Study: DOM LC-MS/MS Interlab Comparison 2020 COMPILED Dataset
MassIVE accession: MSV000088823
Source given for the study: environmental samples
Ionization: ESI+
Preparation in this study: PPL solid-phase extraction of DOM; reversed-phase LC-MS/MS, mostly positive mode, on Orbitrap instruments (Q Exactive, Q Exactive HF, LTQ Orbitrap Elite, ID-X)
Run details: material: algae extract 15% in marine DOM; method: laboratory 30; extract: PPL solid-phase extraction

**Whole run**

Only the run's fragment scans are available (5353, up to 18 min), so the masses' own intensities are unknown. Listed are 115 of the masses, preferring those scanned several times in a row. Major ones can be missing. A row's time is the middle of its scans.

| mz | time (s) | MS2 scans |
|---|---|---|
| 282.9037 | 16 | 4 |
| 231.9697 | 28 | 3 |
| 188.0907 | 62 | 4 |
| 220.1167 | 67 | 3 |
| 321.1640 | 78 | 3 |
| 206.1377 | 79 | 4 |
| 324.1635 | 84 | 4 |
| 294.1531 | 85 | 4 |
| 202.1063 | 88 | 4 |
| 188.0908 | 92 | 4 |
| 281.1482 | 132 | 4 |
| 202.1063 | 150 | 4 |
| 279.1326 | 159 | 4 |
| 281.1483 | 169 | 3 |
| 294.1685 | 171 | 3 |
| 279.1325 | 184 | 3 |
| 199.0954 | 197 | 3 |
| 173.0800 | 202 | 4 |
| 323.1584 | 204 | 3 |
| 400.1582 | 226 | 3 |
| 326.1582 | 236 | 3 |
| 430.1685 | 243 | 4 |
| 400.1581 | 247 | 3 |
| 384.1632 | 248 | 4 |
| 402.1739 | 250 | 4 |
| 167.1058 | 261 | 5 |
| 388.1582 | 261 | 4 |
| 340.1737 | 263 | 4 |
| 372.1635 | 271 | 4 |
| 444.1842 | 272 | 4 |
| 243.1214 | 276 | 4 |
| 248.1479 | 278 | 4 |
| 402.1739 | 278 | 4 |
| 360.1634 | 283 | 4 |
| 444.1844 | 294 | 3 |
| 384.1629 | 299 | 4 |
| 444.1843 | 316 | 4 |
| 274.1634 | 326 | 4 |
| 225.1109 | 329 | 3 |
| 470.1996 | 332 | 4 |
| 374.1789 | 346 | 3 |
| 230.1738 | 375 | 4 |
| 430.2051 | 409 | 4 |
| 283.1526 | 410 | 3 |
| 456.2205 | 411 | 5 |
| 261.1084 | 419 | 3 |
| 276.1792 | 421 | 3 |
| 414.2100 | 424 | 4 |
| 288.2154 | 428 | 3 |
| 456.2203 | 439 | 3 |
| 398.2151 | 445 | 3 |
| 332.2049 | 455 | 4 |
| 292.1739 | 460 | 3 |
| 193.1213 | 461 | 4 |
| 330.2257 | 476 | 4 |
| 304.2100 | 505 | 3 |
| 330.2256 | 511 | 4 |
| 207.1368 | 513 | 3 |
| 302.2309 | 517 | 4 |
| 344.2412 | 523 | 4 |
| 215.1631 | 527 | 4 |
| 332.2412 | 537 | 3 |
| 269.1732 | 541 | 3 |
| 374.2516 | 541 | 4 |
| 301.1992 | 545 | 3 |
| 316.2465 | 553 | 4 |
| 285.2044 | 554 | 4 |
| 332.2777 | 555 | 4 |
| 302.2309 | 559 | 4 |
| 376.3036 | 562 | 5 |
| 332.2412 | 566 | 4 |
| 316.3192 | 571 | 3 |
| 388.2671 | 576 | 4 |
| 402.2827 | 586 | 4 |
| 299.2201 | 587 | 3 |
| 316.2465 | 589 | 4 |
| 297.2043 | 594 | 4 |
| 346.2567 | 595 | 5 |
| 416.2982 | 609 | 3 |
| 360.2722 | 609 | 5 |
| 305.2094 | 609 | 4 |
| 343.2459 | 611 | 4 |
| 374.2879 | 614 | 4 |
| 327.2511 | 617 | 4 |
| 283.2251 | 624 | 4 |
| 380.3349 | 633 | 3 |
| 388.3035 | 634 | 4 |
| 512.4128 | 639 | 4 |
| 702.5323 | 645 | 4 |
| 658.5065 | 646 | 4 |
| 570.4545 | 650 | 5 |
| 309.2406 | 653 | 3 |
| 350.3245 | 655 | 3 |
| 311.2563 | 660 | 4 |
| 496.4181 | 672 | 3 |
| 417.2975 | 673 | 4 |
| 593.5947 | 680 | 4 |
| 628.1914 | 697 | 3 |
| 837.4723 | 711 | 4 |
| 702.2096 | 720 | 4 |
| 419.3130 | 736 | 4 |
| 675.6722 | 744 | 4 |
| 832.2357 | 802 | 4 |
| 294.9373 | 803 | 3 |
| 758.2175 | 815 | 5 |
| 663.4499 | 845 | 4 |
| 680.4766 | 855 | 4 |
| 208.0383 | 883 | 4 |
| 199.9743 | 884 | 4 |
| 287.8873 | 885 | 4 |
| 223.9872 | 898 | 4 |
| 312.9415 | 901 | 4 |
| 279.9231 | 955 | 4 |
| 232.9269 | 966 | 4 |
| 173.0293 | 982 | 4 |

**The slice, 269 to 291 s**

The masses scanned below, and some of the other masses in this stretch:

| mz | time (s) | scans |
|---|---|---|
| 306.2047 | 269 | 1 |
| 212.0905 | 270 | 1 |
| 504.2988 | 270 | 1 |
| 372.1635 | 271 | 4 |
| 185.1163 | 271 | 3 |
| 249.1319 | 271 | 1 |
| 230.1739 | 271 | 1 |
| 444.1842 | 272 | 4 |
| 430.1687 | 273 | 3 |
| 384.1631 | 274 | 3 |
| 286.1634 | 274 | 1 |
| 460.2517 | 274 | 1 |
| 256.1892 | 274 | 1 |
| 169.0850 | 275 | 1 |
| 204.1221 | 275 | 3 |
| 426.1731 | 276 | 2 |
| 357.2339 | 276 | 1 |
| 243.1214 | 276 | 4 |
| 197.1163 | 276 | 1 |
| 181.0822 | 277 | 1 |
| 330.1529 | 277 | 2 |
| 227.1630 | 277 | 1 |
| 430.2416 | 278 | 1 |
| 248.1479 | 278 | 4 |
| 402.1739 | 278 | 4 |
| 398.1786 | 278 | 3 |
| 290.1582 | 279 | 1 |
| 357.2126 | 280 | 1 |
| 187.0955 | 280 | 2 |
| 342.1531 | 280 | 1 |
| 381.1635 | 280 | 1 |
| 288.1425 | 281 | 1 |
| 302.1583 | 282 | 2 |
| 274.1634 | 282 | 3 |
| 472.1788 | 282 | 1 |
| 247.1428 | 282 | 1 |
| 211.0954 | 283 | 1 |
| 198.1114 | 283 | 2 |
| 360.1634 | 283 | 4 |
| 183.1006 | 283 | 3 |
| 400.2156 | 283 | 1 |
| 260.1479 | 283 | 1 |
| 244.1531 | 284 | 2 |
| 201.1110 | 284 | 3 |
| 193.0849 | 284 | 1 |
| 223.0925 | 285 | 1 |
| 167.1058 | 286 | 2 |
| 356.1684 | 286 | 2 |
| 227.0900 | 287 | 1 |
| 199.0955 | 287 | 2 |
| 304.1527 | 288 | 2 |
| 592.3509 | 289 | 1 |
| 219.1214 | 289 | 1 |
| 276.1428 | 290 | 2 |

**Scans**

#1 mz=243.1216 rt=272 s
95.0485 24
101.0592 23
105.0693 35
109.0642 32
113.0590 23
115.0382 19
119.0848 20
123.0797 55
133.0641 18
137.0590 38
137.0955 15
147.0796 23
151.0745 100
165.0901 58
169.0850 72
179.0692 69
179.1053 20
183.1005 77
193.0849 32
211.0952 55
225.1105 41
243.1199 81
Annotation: Ion C12H19O5+, likely [M+H]+ of C12H18O5; structure open.
Fragment ions: m/z 95.0485 C6H7O+; m/z 101.0592 C5H9O2+; m/z 105.0693 C8H9+; m/z 109.0642 C7H9O+; m/z 113.0590 C6H9O2+; m/z 115.0382 C5H7O3+; m/z 119.0848 C9H11+; m/z 123.0797 C8H11O+; m/z 133.0641 C9H9O+; m/z 137.0590 C8H9O2+; m/z 137.0955 C9H13O+; m/z 147.0796 C10H11O+; m/z 151.0745 C9H11O2+ (C3H8O3 lost); m/z 165.0901 C10H13O2+ (C2H6O3 lost); m/z 169.0850 C9H13O3+ (C3H6O2 lost); m/z 179.0692 C10H11O3+; m/z 179.1053 C11H15O2+ (CH2O2 + H2O lost); m/z 183.1005 C10H15O3+ (C2H4O2 lost); m/z 193.0849 C11H13O3+; m/z 211.0952 C11H15O4+ (CH4O lost); m/z 225.1105 C12H17O4+ (H2O lost); m/z 243.1199 C12H19O5+ precursor

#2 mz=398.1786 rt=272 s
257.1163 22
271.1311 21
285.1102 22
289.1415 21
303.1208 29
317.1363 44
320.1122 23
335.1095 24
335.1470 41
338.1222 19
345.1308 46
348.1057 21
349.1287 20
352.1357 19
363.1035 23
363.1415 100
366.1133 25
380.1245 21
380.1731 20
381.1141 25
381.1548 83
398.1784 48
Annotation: Ion C19H28NO8+, likely [M+NH4]+ of C19H24O8; structure open.
Fragment ions: m/z 257.1163 C16H17O3+; m/z 271.1311 C17H19O3+; m/z 285.1102 C17H17O4+; m/z 289.1415 C17H21O4+; m/z 303.1208 C17H19O5+; m/z 317.1363 C18H21O5+; m/z 335.1470 C18H23O6+ (CH5NO2 lost); m/z 338.1222 C16H20NO7+ (C3H8O lost); m/z 345.1308 C19H21O6+ (2 H2O + NH3 lost); m/z 363.1415 C19H23O7+ (H2O + NH3 lost); m/z 398.1784 C19H28NO8+ precursor

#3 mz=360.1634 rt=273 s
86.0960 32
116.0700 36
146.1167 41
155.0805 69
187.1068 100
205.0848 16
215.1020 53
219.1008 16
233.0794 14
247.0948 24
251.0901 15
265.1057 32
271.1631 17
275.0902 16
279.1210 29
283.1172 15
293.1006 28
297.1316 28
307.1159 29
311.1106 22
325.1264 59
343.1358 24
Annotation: Ion formula C16H26NO8+; adduct and structure open.
Fragment ions: m/z 219.1008 C13H15O3+; m/z 233.0794 C13H13O4+; m/z 247.0948 C14H15O4+; m/z 251.0901 C13H15O5+; m/z 265.1057 C14H17O5+; m/z 275.0902 C15H15O5+; m/z 279.1210 C15H19O5+; m/z 293.1006 C15H17O6+; m/z 297.1316 C15H21O6+ (CH5NO2 lost); m/z 307.1159 C16H19O6+ (2 H2O + NH3 lost); m/z 311.1106 C15H19O7+; m/z 325.1264 C16H21O7+ (H2O + NH3 lost); m/z 343.1358 C16H23O8+ (NH3 lost)

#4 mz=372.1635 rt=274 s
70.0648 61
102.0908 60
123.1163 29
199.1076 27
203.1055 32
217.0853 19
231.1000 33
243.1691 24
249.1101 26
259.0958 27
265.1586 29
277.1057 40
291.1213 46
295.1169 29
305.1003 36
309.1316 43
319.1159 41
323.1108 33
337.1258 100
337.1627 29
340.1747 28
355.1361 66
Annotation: Ion formula C17H26NO8+; adduct and structure open.
Fragment ions: m/z 123.1163 C9H15+; m/z 203.1055 C13H15O2+; m/z 231.1000 C14H15O3+; m/z 249.1101 C14H17O4+; m/z 259.0958 C15H15O4+; m/z 277.1057 C15H17O5+; m/z 291.1213 C16H19O5+; m/z 305.1003 C16H17O6+; m/z 309.1316 C16H21O6+ (CH5NO2 lost); m/z 319.1159 C17H19O6+ (2 H2O + NH3 lost); m/z 323.1108 C16H19O7+; m/z 337.1258 C17H21O7+ (H2O + NH3 lost); m/z 355.1361 C17H23O8+ (NH3 lost)

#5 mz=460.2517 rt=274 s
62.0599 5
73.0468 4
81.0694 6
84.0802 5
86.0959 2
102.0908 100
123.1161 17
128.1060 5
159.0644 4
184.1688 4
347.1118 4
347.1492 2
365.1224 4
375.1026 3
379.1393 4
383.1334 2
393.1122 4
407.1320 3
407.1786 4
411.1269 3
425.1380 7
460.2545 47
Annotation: Ranked ion formulas (unconfirmed): C22H38NO9+, score 0.59. If C22H38NO9+: peaks explained: 184.1688 C11H22NO+, 159.0644 C7H11O4+, 123.1161 C9H15+, 81.0694 C6H9+. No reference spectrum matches.

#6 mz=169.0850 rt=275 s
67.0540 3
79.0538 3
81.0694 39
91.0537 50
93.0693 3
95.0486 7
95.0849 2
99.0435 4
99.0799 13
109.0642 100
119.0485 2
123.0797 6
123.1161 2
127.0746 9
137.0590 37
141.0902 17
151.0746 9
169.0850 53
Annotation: Ion formula C9H13O3+; adduct and structure open.
Fragment ions: m/z 81.0694 C6H9+ (C3H4O3 lost); m/z 91.0537 C7H7+ (C2H6O3 lost); m/z 95.0486 C6H7O+ (C3H6O2 lost); m/z 99.0435 C5H7O2+ (C4H6O lost); m/z 99.0799 C6H11O+ (C3H2O2 lost); m/z 109.0642 C7H9O+ (C2H4O2 lost); m/z 123.0797 C8H11O+ (CH2O2 lost); m/z 127.0746 C7H11O2+ (C2H2O lost); m/z 137.0590 C8H9O2+ (CH4O lost); m/z 141.0902 C8H13O2+ (CO lost); m/z 151.0746 C9H11O2+ (H2O lost); m/z 169.0850 C9H13O3+ precursor

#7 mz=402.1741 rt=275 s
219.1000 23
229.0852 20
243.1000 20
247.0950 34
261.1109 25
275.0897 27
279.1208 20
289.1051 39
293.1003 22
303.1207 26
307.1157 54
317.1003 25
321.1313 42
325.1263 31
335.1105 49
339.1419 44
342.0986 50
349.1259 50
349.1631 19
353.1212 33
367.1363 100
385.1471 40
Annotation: Ion C18H28NO9+, likely [M+NH4]+ of C18H24O9; structure open.
Fragment ions: m/z 219.1000 C13H15O3+; m/z 243.1000 C15H15O3+; m/z 261.1109 C15H17O4+; m/z 275.0897 C15H15O5+; m/z 279.1208 C15H19O5+; m/z 289.1051 C16H17O5+; m/z 293.1003 C15H17O6+; m/z 303.1207 C17H19O5+; m/z 307.1157 C16H19O6+; m/z 317.1003 C17H17O6+; m/z 321.1313 C17H21O6+; m/z 325.1263 C16H21O7+ (C2H7NO2 lost); m/z 335.1105 C17H19O7+; m/z 339.1419 C17H23O7+ (CH5NO2 lost); m/z 349.1259 C18H21O7+ (2 H2O + NH3 lost); m/z 353.1212 C17H21O8+; m/z 367.1363 C18H23O8+ (H2O + NH3 lost); m/z 385.1471 C18H25O9+ (NH3 lost)

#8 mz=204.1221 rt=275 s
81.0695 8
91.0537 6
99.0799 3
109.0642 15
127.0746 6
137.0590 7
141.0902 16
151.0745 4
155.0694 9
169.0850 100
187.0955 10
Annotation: Ion formula C9H18NO4+; adduct and structure open.
Fragment ions: m/z 81.0695 C6H9+; m/z 91.0537 C7H7+; m/z 109.0642 C7H9O+; m/z 127.0746 C7H11O2+ (C2H7NO2 lost); m/z 137.0590 C8H9O2+; m/z 141.0902 C8H13O2+ (CH5NO2 lost); m/z 155.0694 C8H11O3+; m/z 169.0850 C9H13O3+ (H2O + NH3 lost); m/z 187.0955 C9H15O4+ (NH3 lost)

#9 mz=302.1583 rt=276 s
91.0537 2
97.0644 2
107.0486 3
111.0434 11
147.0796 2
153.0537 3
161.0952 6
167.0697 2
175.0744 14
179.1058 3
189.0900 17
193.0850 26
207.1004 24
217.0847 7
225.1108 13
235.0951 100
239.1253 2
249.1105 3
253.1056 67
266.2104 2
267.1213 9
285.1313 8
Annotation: Ion C14H24NO6+, likely [M+NH4]+ of C14H20O6; structure open.
Fragment ions: m/z 111.0434 C6H7O2+; m/z 161.0952 C11H13O+; m/z 175.0744 C11H11O2+; m/z 189.0900 C12H13O2+; m/z 193.0850 C11H13O3+; m/z 207.1004 C12H15O3+; m/z 217.0847 C13H13O3+; m/z 225.1108 C12H17O4+ (C2H7NO2 lost); m/z 235.0951 C13H15O4+; m/z 253.1056 C13H17O5+; m/z 267.1213 C14H19O5+ (H2O + NH3 lost); m/z 285.1313 C14H21O6+ (NH3 lost)

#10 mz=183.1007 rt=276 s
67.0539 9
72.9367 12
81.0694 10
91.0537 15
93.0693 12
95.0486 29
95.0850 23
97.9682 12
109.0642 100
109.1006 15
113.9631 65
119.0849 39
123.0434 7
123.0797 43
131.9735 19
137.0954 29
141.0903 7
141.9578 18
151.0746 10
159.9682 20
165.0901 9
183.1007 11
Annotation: Ion formula C10H15O3+; adduct and structure open.
Fragment ions: m/z 67.0539 C5H7+; m/z 81.0694 C6H9+; m/z 91.0537 C7H7+ (C3H8O3 lost); m/z 93.0693 C7H9+ (C3H6O3 lost); m/z 95.0486 C6H7O+ (C4H8O2 lost); m/z 95.0850 C7H11+ (C3H4O3 lost); m/z 109.0642 C7H9O+ (C3H6O2 lost); m/z 109.1006 C8H13+ (C2H2O3 lost); m/z 119.0849 C9H11+ (CH2O2 + H2O lost); m/z 123.0434 C7H7O2+ (C3H8O lost); m/z 123.0797 C8H11O+ (C2H4O2 lost); m/z 137.0954 C9H13O+ (CH2O2 lost); m/z 141.0903 C8H13O2+ (C2H2O lost); m/z 151.0746 C9H11O2+ (CH4O lost); m/z 165.0901 C10H13O2+ (H2O lost); m/z 183.1007 C10H15O3+ precursor

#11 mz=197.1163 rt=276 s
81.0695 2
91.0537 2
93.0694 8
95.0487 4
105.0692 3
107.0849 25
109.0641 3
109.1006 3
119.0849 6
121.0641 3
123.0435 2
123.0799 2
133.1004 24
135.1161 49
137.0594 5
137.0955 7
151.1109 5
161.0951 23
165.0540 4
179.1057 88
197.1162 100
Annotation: Loliolide, C11H16O3, [M+H]+, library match (level 2). SMILES CC1(C)CC(O)CC2(C)OC(=O)C=C12.
Fragment ions: m/z 81.0695 C6H9+; m/z 91.0537 C7H7+; m/z 93.0694 C7H9+; m/z 95.0487 C6H7O+; m/z 105.0692 C8H9+ (C3H8O3 lost); m/z 107.0849 C8H11+ (C3H6O3 lost); m/z 109.0641 C7H9O+ (C4H8O2 lost); m/z 109.1006 C8H13+ (C3H4O3 lost); m/z 119.0849 C9H11+ (C2H6O3 lost); m/z 121.0641 C8H9O+ (C3H8O2 lost); m/z 123.0435 C7H7O2+ (C4H10O lost); m/z 123.0799 C8H11O+ (C3H6O2 lost); m/z 133.1004 C10H13+ (CH2O2 + H2O lost); m/z 135.1161 C10H15+ (CH2O3 lost); m/z 137.0594 C8H9O2+ (C3H8O lost); m/z 137.0955 C9H13O+ (C2H4O2 lost); m/z 151.1109 C10H15O+ (CH2O2 lost); m/z 161.0951 C11H13O+ (2 H2O lost); m/z 179.1057 C11H15O2+ (H2O lost); m/z 197.1162 C11H17O3+ precursor

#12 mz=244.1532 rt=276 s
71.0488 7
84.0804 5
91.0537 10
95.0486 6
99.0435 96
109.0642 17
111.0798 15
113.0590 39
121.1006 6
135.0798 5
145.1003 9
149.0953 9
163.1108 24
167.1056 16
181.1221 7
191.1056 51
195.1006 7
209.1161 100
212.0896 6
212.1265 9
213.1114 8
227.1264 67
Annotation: Ion formula C12H22NO4+; adduct and structure open.
Fragment ions: m/z 71.0488 C4H7O+; m/z 91.0537 C7H7+; m/z 95.0486 C6H7O+; m/z 99.0435 C5H7O2+; m/z 109.0642 C7H9O+; m/z 111.0798 C7H11O+; m/z 113.0590 C6H9O2+; m/z 121.1006 C9H13+; m/z 135.0798 C9H11O+; m/z 145.1003 C11H13+; m/z 149.0953 C10H13O+; m/z 163.1108 C11H15O+; m/z 167.1056 C10H15O2+ (C2H7NO2 lost); m/z 181.1221 C11H17O2+ (CH5NO2 lost); m/z 191.1056 C12H15O2+ (2 H2O + NH3 lost); m/z 195.1006 C11H15O3+; m/z 209.1161 C12H17O3+ (H2O + NH3 lost); m/z 212.1265 C11H18NO3+ (CH4O lost); m/z 213.1114 C11H17O4+ (CH5N lost); m/z 227.1264 C12H19O4+ (NH3 lost)

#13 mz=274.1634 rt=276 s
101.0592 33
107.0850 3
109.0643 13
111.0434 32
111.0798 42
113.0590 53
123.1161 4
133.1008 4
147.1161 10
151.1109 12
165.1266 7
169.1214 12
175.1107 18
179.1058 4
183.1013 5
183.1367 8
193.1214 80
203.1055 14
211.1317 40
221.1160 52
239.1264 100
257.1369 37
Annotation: Ion formula C13H24NO5+; adduct and structure open.
Fragment ions: m/z 101.0592 C5H9O2+; m/z 109.0643 C7H9O+; m/z 111.0434 C6H7O2+; m/z 111.0798 C7H11O+; m/z 113.0590 C6H9O2+; m/z 147.1161 C11H15+; m/z 151.1109 C10H15O+; m/z 165.1266 C11H17O+; m/z 169.1214 C10H17O2+; m/z 175.1107 C12H15O+; m/z 183.1013 C10H15O3+ (C3H9NO2 lost); m/z 183.1367 C11H19O2+ (C2H5NO3 lost); m/z 193.1214 C12H17O2+; m/z 203.1055 C13H15O2+; m/z 211.1317 C12H19O3+ (CH5NO2 lost); m/z 221.1160 C13H17O3+ (2 H2O + NH3 lost); m/z 239.1264 C13H19O4+ (H2O + NH3 lost); m/z 257.1369 C13H21O5+ (NH3 lost)

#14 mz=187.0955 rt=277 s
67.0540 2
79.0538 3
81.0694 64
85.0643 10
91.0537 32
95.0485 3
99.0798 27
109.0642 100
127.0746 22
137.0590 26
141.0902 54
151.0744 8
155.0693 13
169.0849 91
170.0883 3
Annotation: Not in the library, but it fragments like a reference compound (CC=CC(CC(=O)O)CC(=O)O) offset by +14.0157 = +CH2. 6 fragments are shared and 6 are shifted. Likely C9H14O4, observed as [M+H]+. The scaffold is a hypothesis.
Fragment ions: m/z 79.0538 C6H7+; m/z 81.0694 C6H9+; m/z 85.0643 C5H9O+; m/z 91.0537 C7H7+; m/z 95.0485 C6H7O+ (C3H8O3 lost); m/z 99.0798 C6H11O+ (C3H4O3 lost); m/z 109.0642 C7H9O+ (C2H6O3 lost); m/z 127.0746 C7H11O2+ (C2H4O2 lost); m/z 137.0590 C8H9O2+; m/z 141.0902 C8H13O2+ (CH2O2 lost); m/z 151.0744 C9H11O2+ (2 H2O lost); m/z 155.0693 C8H11O3+ (CH4O lost); m/z 169.0849 C9H13O3+ (H2O lost)

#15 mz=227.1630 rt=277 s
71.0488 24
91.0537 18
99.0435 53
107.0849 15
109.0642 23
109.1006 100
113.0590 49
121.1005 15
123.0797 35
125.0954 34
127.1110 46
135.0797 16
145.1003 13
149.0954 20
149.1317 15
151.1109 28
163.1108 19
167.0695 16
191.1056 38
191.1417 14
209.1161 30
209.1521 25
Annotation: Ion formula C13H23O3+; adduct and structure open.
Fragment ions: m/z 71.0488 C4H7O+; m/z 91.0537 C7H7+; m/z 99.0435 C5H7O2+; m/z 107.0849 C8H11+; m/z 109.0642 C7H9O+; m/z 109.1006 C8H13+; m/z 113.0590 C6H9O2+; m/z 121.1005 C9H13+; m/z 123.0797 C8H11O+; m/z 125.0954 C8H13O+; m/z 127.1110 C8H15O+; m/z 145.1003 C11H13+; m/z 149.0954 C10H13O+; m/z 149.1317 C11H17+ (C2H6O3 lost); m/z 151.1109 C10H15O+ (C3H8O2 lost); m/z 163.1108 C11H15O+; m/z 191.1417 C13H19O+ (2 H2O lost); m/z 209.1521 C13H21O2+ (H2O lost)

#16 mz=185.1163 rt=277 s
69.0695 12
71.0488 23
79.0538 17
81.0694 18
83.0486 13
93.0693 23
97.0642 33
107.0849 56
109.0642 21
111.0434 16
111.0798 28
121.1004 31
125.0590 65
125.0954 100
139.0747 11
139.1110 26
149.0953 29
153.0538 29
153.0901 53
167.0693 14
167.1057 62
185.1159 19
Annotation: Ion formula C10H17O3+; adduct and structure open.
Fragment ions: m/z 69.0695 C5H9+; m/z 71.0488 C4H7O+; m/z 79.0538 C6H7+; m/z 81.0694 C6H9+; m/z 83.0486 C5H7O+; m/z 93.0693 C7H9+ (C3H8O3 lost); m/z 97.0642 C6H9O+ (C4H8O2 lost); m/z 107.0849 C8H11+ (C2H6O3 lost); m/z 109.0642 C7H9O+ (C3H8O2 lost); m/z 111.0434 C6H7O2+ (C4H10O lost); m/z 111.0798 C7H11O+ (C3H6O2 lost); m/z 121.1004 C9H13+ (CH2O2 + H2O lost); m/z 125.0590 C7H9O2+ (C3H8O lost); m/z 125.0954 C8H13O+ (C2H4O2 lost); m/z 139.0747 C8H11O2+ (C2H6O lost); m/z 139.1110 C9H15O+ (CH2O2 lost); m/z 149.0953 C10H13O+ (2 H2O lost); m/z 153.0901 C9H13O2+ (CH4O lost); m/z 167.1057 C10H15O2+ (H2O lost); m/z 185.1159 C10H17O3+ precursor

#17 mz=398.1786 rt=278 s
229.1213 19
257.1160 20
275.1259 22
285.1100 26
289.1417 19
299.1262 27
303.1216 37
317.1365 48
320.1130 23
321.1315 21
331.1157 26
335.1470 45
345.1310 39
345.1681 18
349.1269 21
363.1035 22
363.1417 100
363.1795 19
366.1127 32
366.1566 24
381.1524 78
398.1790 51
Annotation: Ion formula C19H28NO8+; adduct and structure open.
Fragment ions: m/z 229.1213 C15H17O2+; m/z 257.1160 C16H17O3+; m/z 275.1259 C16H19O4+; m/z 285.1100 C17H17O4+; m/z 289.1417 C17H21O4+; m/z 299.1262 C18H19O4+; m/z 303.1216 C17H19O5+; m/z 317.1365 C18H21O5+; m/z 321.1315 C17H21O6+ (C2H7NO2 lost); m/z 331.1157 C18H19O6+; m/z 335.1470 C18H23O6+ (CH5NO2 lost); m/z 345.1310 C19H21O6+ (2 H2O + NH3 lost); m/z 349.1269 C18H21O7+; m/z 363.1417 C19H23O7+ (H2O + NH3 lost); m/z 381.1524 C19H25O8+ (NH3 lost); m/z 398.1790 C19H28NO8+ precursor

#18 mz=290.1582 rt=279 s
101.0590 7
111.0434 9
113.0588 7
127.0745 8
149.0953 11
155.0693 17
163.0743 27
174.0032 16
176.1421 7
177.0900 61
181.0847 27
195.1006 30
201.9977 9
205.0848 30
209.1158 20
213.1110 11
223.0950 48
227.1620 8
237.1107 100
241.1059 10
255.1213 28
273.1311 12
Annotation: Ion formula C13H24NO6+; adduct and structure open.
Fragment ions: m/z 101.0590 C5H9O2+; m/z 111.0434 C6H7O2+; m/z 113.0588 C6H9O2+; m/z 127.0745 C7H11O2+; m/z 149.0953 C10H13O+; m/z 155.0693 C8H11O3+; m/z 163.0743 C10H11O2+; m/z 176.1421 C12H18N+; m/z 177.0900 C11H13O2+; m/z 181.0847 C10H13O3+; m/z 195.1006 C11H15O3+; m/z 205.0848 C12H13O3+; m/z 209.1158 C12H17O3+; m/z 213.1110 C11H17O4+ (C2H7NO2 lost); m/z 223.0950 C12H15O4+; m/z 237.1107 C13H17O4+ (2 H2O + NH3 lost); m/z 241.1059 C12H17O5+; m/z 255.1213 C13H19O5+ (H2O + NH3 lost); m/z 273.1311 C13H21O6+ (NH3 lost)

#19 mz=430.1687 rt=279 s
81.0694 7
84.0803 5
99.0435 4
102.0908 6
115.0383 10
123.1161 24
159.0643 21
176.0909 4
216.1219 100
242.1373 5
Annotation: Tentative composition C19H28NO10+.
Fragment ions: m/z 81.0694 C6H9+; m/z 99.0435 C5H7O2+; m/z 115.0383 C5H7O3+; m/z 123.1161 C9H15+; m/z 159.0643 C7H11O4+; m/z 176.0909 C7H14NO4+; m/z 216.1219 C10H18NO4+; m/z 242.1373 C12H20NO4+

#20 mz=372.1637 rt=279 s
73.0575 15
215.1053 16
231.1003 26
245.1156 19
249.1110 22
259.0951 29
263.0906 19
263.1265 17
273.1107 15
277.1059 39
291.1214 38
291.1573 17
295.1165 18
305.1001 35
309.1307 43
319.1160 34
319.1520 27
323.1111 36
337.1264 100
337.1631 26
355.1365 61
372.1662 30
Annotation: Ion C17H26NO8+, likely [M+NH4]+ of C17H22O8; structure open.
Fragment ions: m/z 215.1053 C14H15O2+; m/z 231.1003 C14H15O3+; m/z 245.1156 C15H17O3+; m/z 249.1110 C14H17O4+; m/z 259.0951 C15H15O4+; m/z 263.0906 C14H15O5+; m/z 263.1265 C15H19O4+; m/z 273.1107 C16H17O4+; m/z 277.1059 C15H17O5+; m/z 291.1214 C16H19O5+; m/z 295.1165 C15H19O6+ (C2H7NO2 lost); m/z 305.1001 C16H17O6+; m/z 309.1307 C16H21O6+ (CH5NO2 lost); m/z 319.1160 C17H19O6+ (2 H2O + NH3 lost); m/z 323.1111 C16H19O7+; m/z 337.1264 C17H21O7+ (H2O + NH3 lost); m/z 355.1365 C17H23O8+ (NH3 lost); m/z 372.1662 C17H26NO8+ precursor

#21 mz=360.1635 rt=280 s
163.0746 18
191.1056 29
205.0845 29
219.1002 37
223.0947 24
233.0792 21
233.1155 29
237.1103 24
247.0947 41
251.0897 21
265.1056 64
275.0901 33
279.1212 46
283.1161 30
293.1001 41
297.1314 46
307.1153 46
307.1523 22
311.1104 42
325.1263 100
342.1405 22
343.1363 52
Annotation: Ion C16H26NO8+, likely [M+NH4]+ of C16H22O8; structure open.
Fragment ions: m/z 163.0746 C10H11O2+; m/z 191.1056 C12H15O2+; m/z 219.1002 C13H15O3+; m/z 223.0947 C12H15O4+; m/z 233.0792 C13H13O4+; m/z 233.1155 C14H17O3+; m/z 237.1103 C13H17O4+; m/z 247.0947 C14H15O4+; m/z 251.0897 C13H15O5+; m/z 265.1056 C14H17O5+; m/z 275.0901 C15H15O5+; m/z 279.1212 C15H19O5+; m/z 283.1161 C14H19O6+ (C2H7NO2 lost); m/z 293.1001 C15H17O6+; m/z 297.1314 C15H21O6+ (CH5NO2 lost); m/z 307.1153 C16H19O6+ (2 H2O + NH3 lost); m/z 311.1104 C15H19O7+; m/z 325.1263 C16H21O7+ (H2O + NH3 lost); m/z 343.1363 C16H23O8+ (NH3 lost)

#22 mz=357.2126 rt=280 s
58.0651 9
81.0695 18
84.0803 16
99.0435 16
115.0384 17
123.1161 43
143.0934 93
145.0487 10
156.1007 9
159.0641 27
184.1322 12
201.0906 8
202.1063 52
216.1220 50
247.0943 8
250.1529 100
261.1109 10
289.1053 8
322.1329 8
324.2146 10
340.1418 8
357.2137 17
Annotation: Fragments with one fitting formula: 156.1007 C8H14NO2+, 145.0487 C6H9O4+, 123.1161 C9H15+, 115.0384 C5H7O3+, 99.0435 C5H7O2+, 84.0803 C5H10N+, 81.0695 C6H9+, 58.0651 C3H8N+. No formula scored well. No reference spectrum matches.

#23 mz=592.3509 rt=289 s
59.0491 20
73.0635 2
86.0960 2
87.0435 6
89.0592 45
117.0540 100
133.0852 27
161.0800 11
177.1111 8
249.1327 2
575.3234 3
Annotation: [M+NH4]+ of C25H50O14, probably COC(=O)COCCOCCOCCOCCOCCOCCOCCOCCOCCOCCOCCO.
Candidates for C25H50O14 [M+NH4]+, with the chance of each: COC(=O)COCCOCCOCCOCCOCCOCCOCCOCCOCCOCCOCCO, p=0.73; not listed, p=0.27
Fragment ions: m/z 59.0491 C3H7O+; m/z 87.0435 C4H7O2+; m/z 89.0592 C4H9O2+ (*CCOCCO); m/z 117.0540 C5H9O3+; m/z 133.0852 C6H13O3+ (*CCOCCOCCO); m/z 161.0800 C7H13O4+; m/z 177.1111 C8H17O4+ (*CCOCCOCCOCCO)

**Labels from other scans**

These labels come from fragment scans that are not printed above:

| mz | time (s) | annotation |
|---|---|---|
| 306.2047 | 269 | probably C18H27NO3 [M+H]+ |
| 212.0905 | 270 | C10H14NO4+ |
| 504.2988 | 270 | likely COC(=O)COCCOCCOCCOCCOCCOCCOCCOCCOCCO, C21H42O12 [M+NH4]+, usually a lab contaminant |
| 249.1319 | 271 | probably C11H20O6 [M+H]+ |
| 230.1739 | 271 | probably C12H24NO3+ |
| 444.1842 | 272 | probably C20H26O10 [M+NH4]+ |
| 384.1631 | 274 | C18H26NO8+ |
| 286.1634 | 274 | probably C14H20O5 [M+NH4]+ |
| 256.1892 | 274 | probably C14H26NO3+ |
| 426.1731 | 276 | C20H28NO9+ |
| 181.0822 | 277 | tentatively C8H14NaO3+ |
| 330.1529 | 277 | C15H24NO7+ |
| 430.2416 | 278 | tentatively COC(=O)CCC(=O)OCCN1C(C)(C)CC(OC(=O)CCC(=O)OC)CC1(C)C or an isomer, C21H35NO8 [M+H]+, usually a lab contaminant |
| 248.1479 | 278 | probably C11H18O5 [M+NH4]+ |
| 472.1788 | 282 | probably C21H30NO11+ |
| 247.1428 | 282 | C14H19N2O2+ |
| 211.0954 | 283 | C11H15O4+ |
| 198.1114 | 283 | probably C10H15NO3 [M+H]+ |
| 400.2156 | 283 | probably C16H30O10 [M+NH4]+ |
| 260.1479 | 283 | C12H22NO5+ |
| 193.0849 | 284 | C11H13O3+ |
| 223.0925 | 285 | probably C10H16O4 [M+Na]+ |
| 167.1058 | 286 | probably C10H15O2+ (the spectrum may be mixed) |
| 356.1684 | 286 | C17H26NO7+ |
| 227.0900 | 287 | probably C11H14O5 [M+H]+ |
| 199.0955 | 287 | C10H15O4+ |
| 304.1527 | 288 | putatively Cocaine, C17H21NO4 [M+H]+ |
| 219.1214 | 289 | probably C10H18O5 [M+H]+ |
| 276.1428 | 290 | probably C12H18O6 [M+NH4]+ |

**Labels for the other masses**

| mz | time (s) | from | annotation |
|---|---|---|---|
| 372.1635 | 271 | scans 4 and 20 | probably C17H22O8 [M+NH4]+ |
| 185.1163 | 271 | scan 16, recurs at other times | C10H17O3+ (perhaps background, or a peak's tail) |
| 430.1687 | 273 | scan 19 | tentatively C19H28NO10+ |
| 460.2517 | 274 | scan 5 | not assigned |
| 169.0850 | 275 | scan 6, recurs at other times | C9H13O3+ (perhaps background, or a peak's tail) |
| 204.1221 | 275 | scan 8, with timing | probably [M+NH4]+ of the molecule that gives 187.0955 (C9H14O4) |
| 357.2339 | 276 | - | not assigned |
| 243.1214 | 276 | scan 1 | probably C12H18O5 [M+H]+ |
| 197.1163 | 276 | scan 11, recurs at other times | putatively Loliolide, C11H16O3 [M+H]+ (perhaps background, or a peak's tail) |
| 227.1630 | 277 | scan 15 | C13H23O3+ |
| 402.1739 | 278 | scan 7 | probably C18H24O9 [M+NH4]+ |
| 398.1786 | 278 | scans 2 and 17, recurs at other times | probably C19H24O8 [M+NH4]+ (perhaps background, or a peak's tail) |
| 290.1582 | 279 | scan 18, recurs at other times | C13H24NO6+ (perhaps background, or a peak's tail) |
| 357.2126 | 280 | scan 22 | not assigned |
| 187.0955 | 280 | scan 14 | probably C9H14O4 [M+H]+ |
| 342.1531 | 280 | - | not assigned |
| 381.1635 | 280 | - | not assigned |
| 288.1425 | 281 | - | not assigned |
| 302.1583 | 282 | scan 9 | probably C14H20O6 [M+NH4]+ |
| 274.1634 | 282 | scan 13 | C13H24NO5+ |
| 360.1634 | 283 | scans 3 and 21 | probably C16H22O8 [M+NH4]+ |
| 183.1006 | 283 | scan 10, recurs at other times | C10H15O3+ (perhaps background, or a peak's tail) |
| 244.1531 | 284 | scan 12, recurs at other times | C12H22NO4+ (perhaps background, or a peak's tail) |
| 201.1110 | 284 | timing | probably [M+H]+ of the molecule that gives 223.0925 (C10H16O4) |
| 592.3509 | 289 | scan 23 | likely COC(=O)COCCOCCOCCOCCOCCOCCOCCOCCOCCOCCOCCO, C25H50O14 [M+NH4]+, usually a lab contaminant |

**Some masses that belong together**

- At 280 s, 2 masses probably come from one molecule, C9H14O4: 187.0955 [M+H]+ and 204.1221 [M+NH4]+.
- At 285 s, 2 masses probably come from one molecule, C10H16O4: 223.0925 [M+Na]+ and 201.1110 [M+H]+.